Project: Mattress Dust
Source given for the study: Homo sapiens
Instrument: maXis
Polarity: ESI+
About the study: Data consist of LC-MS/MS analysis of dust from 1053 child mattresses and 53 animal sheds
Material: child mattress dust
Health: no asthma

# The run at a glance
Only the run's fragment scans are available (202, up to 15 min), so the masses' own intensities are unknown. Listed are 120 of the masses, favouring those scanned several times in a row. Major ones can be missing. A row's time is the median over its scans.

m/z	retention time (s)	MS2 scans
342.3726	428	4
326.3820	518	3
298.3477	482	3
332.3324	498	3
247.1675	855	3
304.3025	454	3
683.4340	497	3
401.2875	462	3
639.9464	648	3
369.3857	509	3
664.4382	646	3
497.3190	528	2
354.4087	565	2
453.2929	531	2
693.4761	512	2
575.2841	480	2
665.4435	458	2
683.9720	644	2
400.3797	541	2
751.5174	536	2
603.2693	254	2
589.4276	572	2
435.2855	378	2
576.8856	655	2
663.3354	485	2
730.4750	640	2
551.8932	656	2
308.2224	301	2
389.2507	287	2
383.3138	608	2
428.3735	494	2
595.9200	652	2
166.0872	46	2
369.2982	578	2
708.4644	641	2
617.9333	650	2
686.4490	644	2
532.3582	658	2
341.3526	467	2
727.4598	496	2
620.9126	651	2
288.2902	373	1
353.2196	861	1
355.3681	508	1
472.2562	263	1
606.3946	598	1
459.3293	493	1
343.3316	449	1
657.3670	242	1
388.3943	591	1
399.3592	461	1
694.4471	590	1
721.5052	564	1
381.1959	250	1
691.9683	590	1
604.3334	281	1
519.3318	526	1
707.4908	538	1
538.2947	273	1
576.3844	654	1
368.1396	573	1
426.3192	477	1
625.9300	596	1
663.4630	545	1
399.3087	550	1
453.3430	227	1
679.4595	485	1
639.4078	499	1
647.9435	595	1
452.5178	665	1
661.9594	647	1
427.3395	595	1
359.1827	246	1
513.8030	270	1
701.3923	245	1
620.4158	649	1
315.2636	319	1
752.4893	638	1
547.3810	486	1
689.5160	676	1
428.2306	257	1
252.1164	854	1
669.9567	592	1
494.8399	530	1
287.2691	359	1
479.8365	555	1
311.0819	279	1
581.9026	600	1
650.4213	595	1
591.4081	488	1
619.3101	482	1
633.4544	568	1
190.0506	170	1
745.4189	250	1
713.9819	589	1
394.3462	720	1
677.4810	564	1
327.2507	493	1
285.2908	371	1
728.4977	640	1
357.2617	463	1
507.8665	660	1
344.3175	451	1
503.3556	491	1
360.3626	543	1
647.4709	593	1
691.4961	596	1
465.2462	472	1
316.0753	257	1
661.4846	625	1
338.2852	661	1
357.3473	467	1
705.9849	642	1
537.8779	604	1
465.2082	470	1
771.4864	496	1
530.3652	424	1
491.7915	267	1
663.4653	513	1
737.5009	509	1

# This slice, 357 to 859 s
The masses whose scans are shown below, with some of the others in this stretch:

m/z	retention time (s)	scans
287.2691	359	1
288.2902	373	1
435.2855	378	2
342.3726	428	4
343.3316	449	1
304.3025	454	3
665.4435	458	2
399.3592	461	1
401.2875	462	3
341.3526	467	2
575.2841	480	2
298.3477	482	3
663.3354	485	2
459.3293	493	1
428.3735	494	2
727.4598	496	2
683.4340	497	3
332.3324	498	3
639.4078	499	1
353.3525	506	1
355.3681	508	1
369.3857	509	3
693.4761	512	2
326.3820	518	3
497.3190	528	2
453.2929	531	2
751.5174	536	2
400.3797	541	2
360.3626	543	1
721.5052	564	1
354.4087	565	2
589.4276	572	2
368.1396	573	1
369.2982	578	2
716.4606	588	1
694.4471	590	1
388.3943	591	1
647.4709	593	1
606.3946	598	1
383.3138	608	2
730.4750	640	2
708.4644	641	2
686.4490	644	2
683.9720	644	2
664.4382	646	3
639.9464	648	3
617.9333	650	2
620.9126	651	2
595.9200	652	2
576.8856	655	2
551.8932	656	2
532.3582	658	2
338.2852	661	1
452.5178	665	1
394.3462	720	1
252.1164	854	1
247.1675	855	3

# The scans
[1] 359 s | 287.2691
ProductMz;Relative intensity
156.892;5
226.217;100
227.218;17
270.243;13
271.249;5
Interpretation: Assigned ions: 270.243 C16H32NO2+, 226.217 C14H28NO+. Ion C16H35N2O2+, likely [M+H]+ of C16H34N2O2; structure open.
Ranked candidates for C16H34N2O2 [M+H]+: N-[2-(2-hydroxyethylamino)ethyl]dodecanamide, CCCCCCCCCCCC(=O)NCCNCCO 0.47 | N-(2-aminoethyl)-N-(2-hydroxyethyl)dodecanamide, CCCCCCCCCCCC(=O)N(CCN)CCO 0.05 | something else 0.48

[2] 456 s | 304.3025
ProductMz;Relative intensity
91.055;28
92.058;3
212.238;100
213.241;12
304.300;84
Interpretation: Assigned ions: 212.238 C14H30N+, 91.055 C7H7+. [M]+ of C21H38N: Benzododecinium, CCCCCCCCCCCC[N+](C)(C)Cc1ccccc1, or an isomer much like it. Likely class: Benzene and substituted derivatives.

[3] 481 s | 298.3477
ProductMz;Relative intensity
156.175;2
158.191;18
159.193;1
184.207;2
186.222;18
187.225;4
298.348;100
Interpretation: Fragment formulas: 186.222 C12H28N+, 184.207 C12H26N+, 158.191 C10H24N+. Composition C20H44N+; not identified further. Likely class: Organonitrogen compounds.

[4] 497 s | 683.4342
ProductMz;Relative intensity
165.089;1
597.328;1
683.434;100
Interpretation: Tentatively Dereplicator Identification - 26-deoxylaidlomycin, CCC(=O)OC(C(C)C(=O)O)C(C)C1OC2(CCC(C)(C3CCC(C)(C4OC(C5OC(C)(O)C(C)CC5C)CC4C)O3)O2)CC(O)C1C (C37H62O11, [M+H]+). A better scan would help confirm this.
Ranked candidates for C37H62O11 [M+H]+: Dereplicator Identification - 26-deoxylaidlomycin, CCC(=O)OC(C(C)C(=O)O)C(C)C1OC2(CCC(C)(C3CCC(C)(C4OC(C5OC(C)(O)C(C)CC5C)CC4C)O3)O2)CC(O)C1C 0.60 | CCC(=O)OC(C(C)C(=O)O)C(C)C1OC2(CCC1C)CCC(C)(C1CCC(C)(C3OC(C4OC(O)(CO)C(C)CC4C)CC3C)O1)O2 (in silico) 0.03 | something else 0.37

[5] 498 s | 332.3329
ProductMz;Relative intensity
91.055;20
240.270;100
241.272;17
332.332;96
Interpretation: Assigned product ions: 240.270 C16H34N+, 91.055 C7H7+. [M]+ of C23H42N: Benzyl-dimethyl-tetradecylammonium, CCCCCCCCCCCCCC[N+](C)(C)Cc1ccccc1, or an isomer much like it. Likely class: Benzene and substituted derivatives.

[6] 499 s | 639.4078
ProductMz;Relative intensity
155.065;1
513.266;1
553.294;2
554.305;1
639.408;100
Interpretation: Tentatively Nonoxynol-9, CCCCCCCCCc1ccc(OCCOCCOCCOCCOCCOCCOCCOCCOCCO)cc1 (C33H60O10, [M+Na]+). A better scan would help confirm this.
Ranked candidates for C33H60O10 [M+Na]+: Nonoxynol-9, CCCCCCCCCc1ccc(OCCOCCOCCOCCOCCOCCOCCOCCOCCO)cc1 0.60 | something else 0.40

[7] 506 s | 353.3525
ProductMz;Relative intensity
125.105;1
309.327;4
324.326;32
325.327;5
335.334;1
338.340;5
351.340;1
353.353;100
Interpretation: Ion C22H45N2O+, likely [M+H]+ of C22H44N2O; structure open.
Ranked candidates: 2-(2-heptadecyl-4,5-dihydroimidazol-1-yl)ethanol, CCCCCCCCCCCCCCCCCC1=NCCN1CCO as [M+H]+ 0.43 | CCCCCCCCCCCCCCCC1=NCC[N+]1(CC)CCO as [M]+ 0.04 | something else 0.53

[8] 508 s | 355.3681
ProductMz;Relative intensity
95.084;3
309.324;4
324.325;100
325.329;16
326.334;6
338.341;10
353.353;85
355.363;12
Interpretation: Assigned ions: 338.341 C22H44NO+, 324.325 C21H42NO+. Ion C22H47N2O+, likely [M+H]+ of C22H46N2O; structure open.

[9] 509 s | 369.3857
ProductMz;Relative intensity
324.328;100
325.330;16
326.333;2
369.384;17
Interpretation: [M+H]+ of C23H48N2O; probably Stearamidopropyl dimethylamine, CCCCCCCCCCCCCCCCCC(=O)NCCCN(C)C or a near isomer. Likely class: Fatty Acyls.

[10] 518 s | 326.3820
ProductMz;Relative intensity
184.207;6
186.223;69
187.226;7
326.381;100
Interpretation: [M]+ of C22H48N; probably Didecyl-dimethylammonium, CCCCCCCCCC[N+](C)(C)CCCCCCCCCC or a near isomer. Likely class: Organonitrogen compounds. A better scan would help confirm this.

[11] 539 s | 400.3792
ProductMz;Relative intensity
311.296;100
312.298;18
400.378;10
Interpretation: [M]+ of C24H50NO3; a weak lead is 2-hydroxyethyl-dimethyl-(2-octadecanoyloxyethyl)azanium, CCCCCCCCCCCCCCCCCC(=O)OCC[N+](C)(C)CCO or something close to it.

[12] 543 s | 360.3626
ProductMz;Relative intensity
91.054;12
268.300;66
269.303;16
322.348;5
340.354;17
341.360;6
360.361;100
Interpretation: Assigned product ions: 322.348 C22H44N+, 268.300 C18H38N+, 91.054 C7H7+. [M]+ of C25H46N; probably Cetalkonium, CCCCCCCCCCCCCCCC[N+](C)(C)Cc1ccccc1 or a near isomer.

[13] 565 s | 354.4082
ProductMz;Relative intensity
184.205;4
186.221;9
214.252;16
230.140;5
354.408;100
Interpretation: Peaks explained: 214.252 C14H32N+, 186.221 C12H28N+. Composition C24H52N+; not identified further. Likely class: Organonitrogen compounds.

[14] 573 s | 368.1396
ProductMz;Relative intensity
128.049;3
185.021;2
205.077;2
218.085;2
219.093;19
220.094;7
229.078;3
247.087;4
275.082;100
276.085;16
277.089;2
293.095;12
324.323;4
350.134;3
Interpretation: Peaks explained: 293.095 C22H13O+, 275.082 C17H11N2O2+, 219.093 C15H11N2+. Ion C23H18N3O2+, likely [M+H]+ of C23H17N3O2; structure open.
Ranked candidates for C23H17N3O2 [M+H]+: O=C(Nc1ccccc1)c1cc2ccccc2c(N=Nc2ccccc2)c1O 0.43 | 6-oxo-N,3,4-triphenyl-1H-pyridazine-5-carboxamide, O=C(Nc1ccccc1)c1c(-c2ccccc2)c(-c2ccccc2)n[nH]c1=O 0.04 | something else 0.53

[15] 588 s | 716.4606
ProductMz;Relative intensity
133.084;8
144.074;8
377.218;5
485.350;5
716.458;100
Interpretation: Tentative composition C34H70NO12S+. A better scan would help confirm this.

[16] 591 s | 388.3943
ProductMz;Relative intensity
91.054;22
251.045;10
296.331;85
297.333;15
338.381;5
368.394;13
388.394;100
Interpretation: Fragments: 338.381 C23H48N+, 296.331 C20H42N+, 91.054 C7H7+. [M]+ of C27H50N: N-Benzyldimethylstearyl ammonium, CCCCCCCCCCCCCCCCCC[N+](C)(C)Cc1ccccc1, or an isomer much like it. Likely class: Benzene and substituted derivatives.

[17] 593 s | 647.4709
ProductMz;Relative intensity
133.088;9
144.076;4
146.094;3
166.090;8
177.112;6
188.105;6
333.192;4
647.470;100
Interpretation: Tentative composition C33H68NaO10+. A better scan would help confirm this.

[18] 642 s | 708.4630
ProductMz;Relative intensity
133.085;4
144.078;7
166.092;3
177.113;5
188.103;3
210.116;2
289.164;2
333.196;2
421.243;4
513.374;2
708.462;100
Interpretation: Candidate ion formulas, none certain: C39H67NO8P+, score 0.21.

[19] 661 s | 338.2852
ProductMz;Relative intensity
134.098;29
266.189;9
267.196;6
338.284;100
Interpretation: Likely CC(C)(C)CC(C)(C)c1ccc(Nc2ccc(C(C)(C)C)cc2)cc1 (C24H35N, [M+H]+). Likely class: Benzene and substituted derivatives.
Ranked candidates for C24H35N [M+H]+: CC(C)(C)CC(C)(C)c1ccc(Nc2ccc(C(C)(C)C)cc2)cc1 0.74 | something else 0.26

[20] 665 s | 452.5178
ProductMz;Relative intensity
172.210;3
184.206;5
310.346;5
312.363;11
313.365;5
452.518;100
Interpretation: [M]+ of C31H66N; a weak lead is tris-decyl(methyl)azanium, CCCCCCCCCC[N+](C)(CCCCCCCCCC)CCCCCCCCCC or something close to it. Likely class: Organonitrogen compounds.

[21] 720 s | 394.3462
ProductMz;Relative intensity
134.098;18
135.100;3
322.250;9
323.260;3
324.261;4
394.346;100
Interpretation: Likely DODPA, CC(C)(C)CC(C)(C)c1ccc(Nc2ccc(C(C)(C)CC(C)(C)C)cc2)cc1 (C28H43N, [M+H]+). Likely class: Benzene and substituted derivatives.
Ranked candidates for C28H43N [M+H]+: DODPA, CC(C)(C)CC(C)(C)c1ccc(Nc2ccc(C(C)(C)CC(C)(C)C)cc2)cc1 0.71 | CCCCCC(C)(C)c1ccc(Nc2ccc(C(C)(C)CCCCC)cc2)cc1 0.12 | CCC(C)(C)C(C)(C)c1ccc(Nc2ccc(C(C)(C)C(C)(C)CC)cc2)cc1 0.04 | something else 0.13

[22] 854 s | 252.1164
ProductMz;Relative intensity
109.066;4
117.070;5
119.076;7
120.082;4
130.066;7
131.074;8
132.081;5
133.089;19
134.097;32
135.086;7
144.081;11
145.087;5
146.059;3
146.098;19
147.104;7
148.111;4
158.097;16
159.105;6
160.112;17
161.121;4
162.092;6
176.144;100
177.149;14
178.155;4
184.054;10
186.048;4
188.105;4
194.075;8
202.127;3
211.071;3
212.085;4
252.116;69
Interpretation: Candidate ion formulas, none certain: C12H18N3OS+, score 0.41.

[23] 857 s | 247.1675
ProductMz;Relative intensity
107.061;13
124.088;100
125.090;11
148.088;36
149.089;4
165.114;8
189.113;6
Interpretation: Tentative composition C12H19N6+.

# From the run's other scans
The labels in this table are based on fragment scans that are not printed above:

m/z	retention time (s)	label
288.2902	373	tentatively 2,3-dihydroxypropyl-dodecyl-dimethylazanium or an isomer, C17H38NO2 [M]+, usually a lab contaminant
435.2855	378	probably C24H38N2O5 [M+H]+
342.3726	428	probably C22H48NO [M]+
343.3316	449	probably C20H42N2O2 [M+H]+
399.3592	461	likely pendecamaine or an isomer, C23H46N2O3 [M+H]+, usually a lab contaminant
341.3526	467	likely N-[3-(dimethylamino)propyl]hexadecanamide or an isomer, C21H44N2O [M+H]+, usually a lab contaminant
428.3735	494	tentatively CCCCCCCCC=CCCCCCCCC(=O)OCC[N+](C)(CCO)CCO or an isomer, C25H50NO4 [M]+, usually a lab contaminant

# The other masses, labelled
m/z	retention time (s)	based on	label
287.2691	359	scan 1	probably C16H34N2O2 [M+H]+
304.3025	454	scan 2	Benzododecinium or an isomer, C21H38N [M]+, usually a lab contaminant
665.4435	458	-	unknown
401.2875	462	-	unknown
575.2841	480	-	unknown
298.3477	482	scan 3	C20H44N+
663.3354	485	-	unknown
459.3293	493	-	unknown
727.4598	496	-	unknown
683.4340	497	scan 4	tentatively Dereplicator Identification - 26-deoxylaidlomycin, C37H62O11 [M+H]+
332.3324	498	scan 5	Benzyl-dimethyl-tetradecylammonium or an isomer, C23H42N [M]+, usually a lab contaminant
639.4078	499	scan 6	tentatively Nonoxynol-9, C33H60O10 [M+Na]+, usually a lab contaminant
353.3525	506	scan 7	probably C22H44N2O [M+H]+
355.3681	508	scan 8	probably C22H46N2O [M+H]+
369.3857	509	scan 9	likely Stearamidopropyl dimethylamine or an isomer, C23H48N2O [M+H]+, usually a lab contaminant
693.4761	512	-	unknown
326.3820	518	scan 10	likely Didecyl-dimethylammonium or an isomer, C22H48N [M]+, usually a lab contaminant
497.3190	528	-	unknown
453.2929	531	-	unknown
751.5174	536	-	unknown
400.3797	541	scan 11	tentatively 2-hydroxyethyl-dimethyl-(2-octadecanoyloxyethyl)azanium or an isomer, C24H50NO3 [M]+, usually a lab contaminant
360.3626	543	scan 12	likely Cetalkonium or an isomer, C25H46N [M]+, usually a lab contaminant
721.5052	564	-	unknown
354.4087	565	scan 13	C24H52N+
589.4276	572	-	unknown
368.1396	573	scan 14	probably C23H17N3O2 [M+H]+
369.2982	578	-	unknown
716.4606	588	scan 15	tentatively C34H70NO12S+
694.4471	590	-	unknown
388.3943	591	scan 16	N-Benzyldimethylstearyl ammonium or an isomer, C27H50N [M]+, usually a lab contaminant
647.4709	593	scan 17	tentatively C33H68NaO10+
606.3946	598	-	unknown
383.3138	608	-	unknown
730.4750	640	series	probably a PEG-type polymer or detergent, in a series with steps of C2H4O
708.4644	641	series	probably a PEG-type polymer or detergent, in a series with steps of C2H4O
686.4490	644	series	probably a PEG-type polymer or detergent, in a series with steps of C2H4O
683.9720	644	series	probably a PEG-type polymer or detergent, in a series with steps of C2H4O
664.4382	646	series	probably a PEG-type polymer or detergent, in a series with steps of C2H4O
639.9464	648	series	probably a PEG-type polymer or detergent, in a series with steps of C2H4O
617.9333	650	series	probably a PEG-type polymer or detergent, in a series with steps of C2H4O
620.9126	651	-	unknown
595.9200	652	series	probably a PEG-type polymer or detergent, in a series with steps of C2H4O
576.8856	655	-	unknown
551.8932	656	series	probably a PEG-type polymer or detergent, in a series with steps of C2H4O
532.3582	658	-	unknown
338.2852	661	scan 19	likely CC(C)(C)CC(C)(C)c1ccc(Nc2ccc(C(C)(C)C)cc2)cc1, C24H35N [M+H]+, usually a lab contaminant
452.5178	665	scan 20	tentatively tris-decyl(methyl)azanium or an isomer, C31H66N [M]+, usually a lab contaminant
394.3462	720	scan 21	likely DODPA, C28H43N [M+H]+, usually a lab contaminant
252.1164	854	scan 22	unknown
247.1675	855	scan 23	tentatively C12H19N6+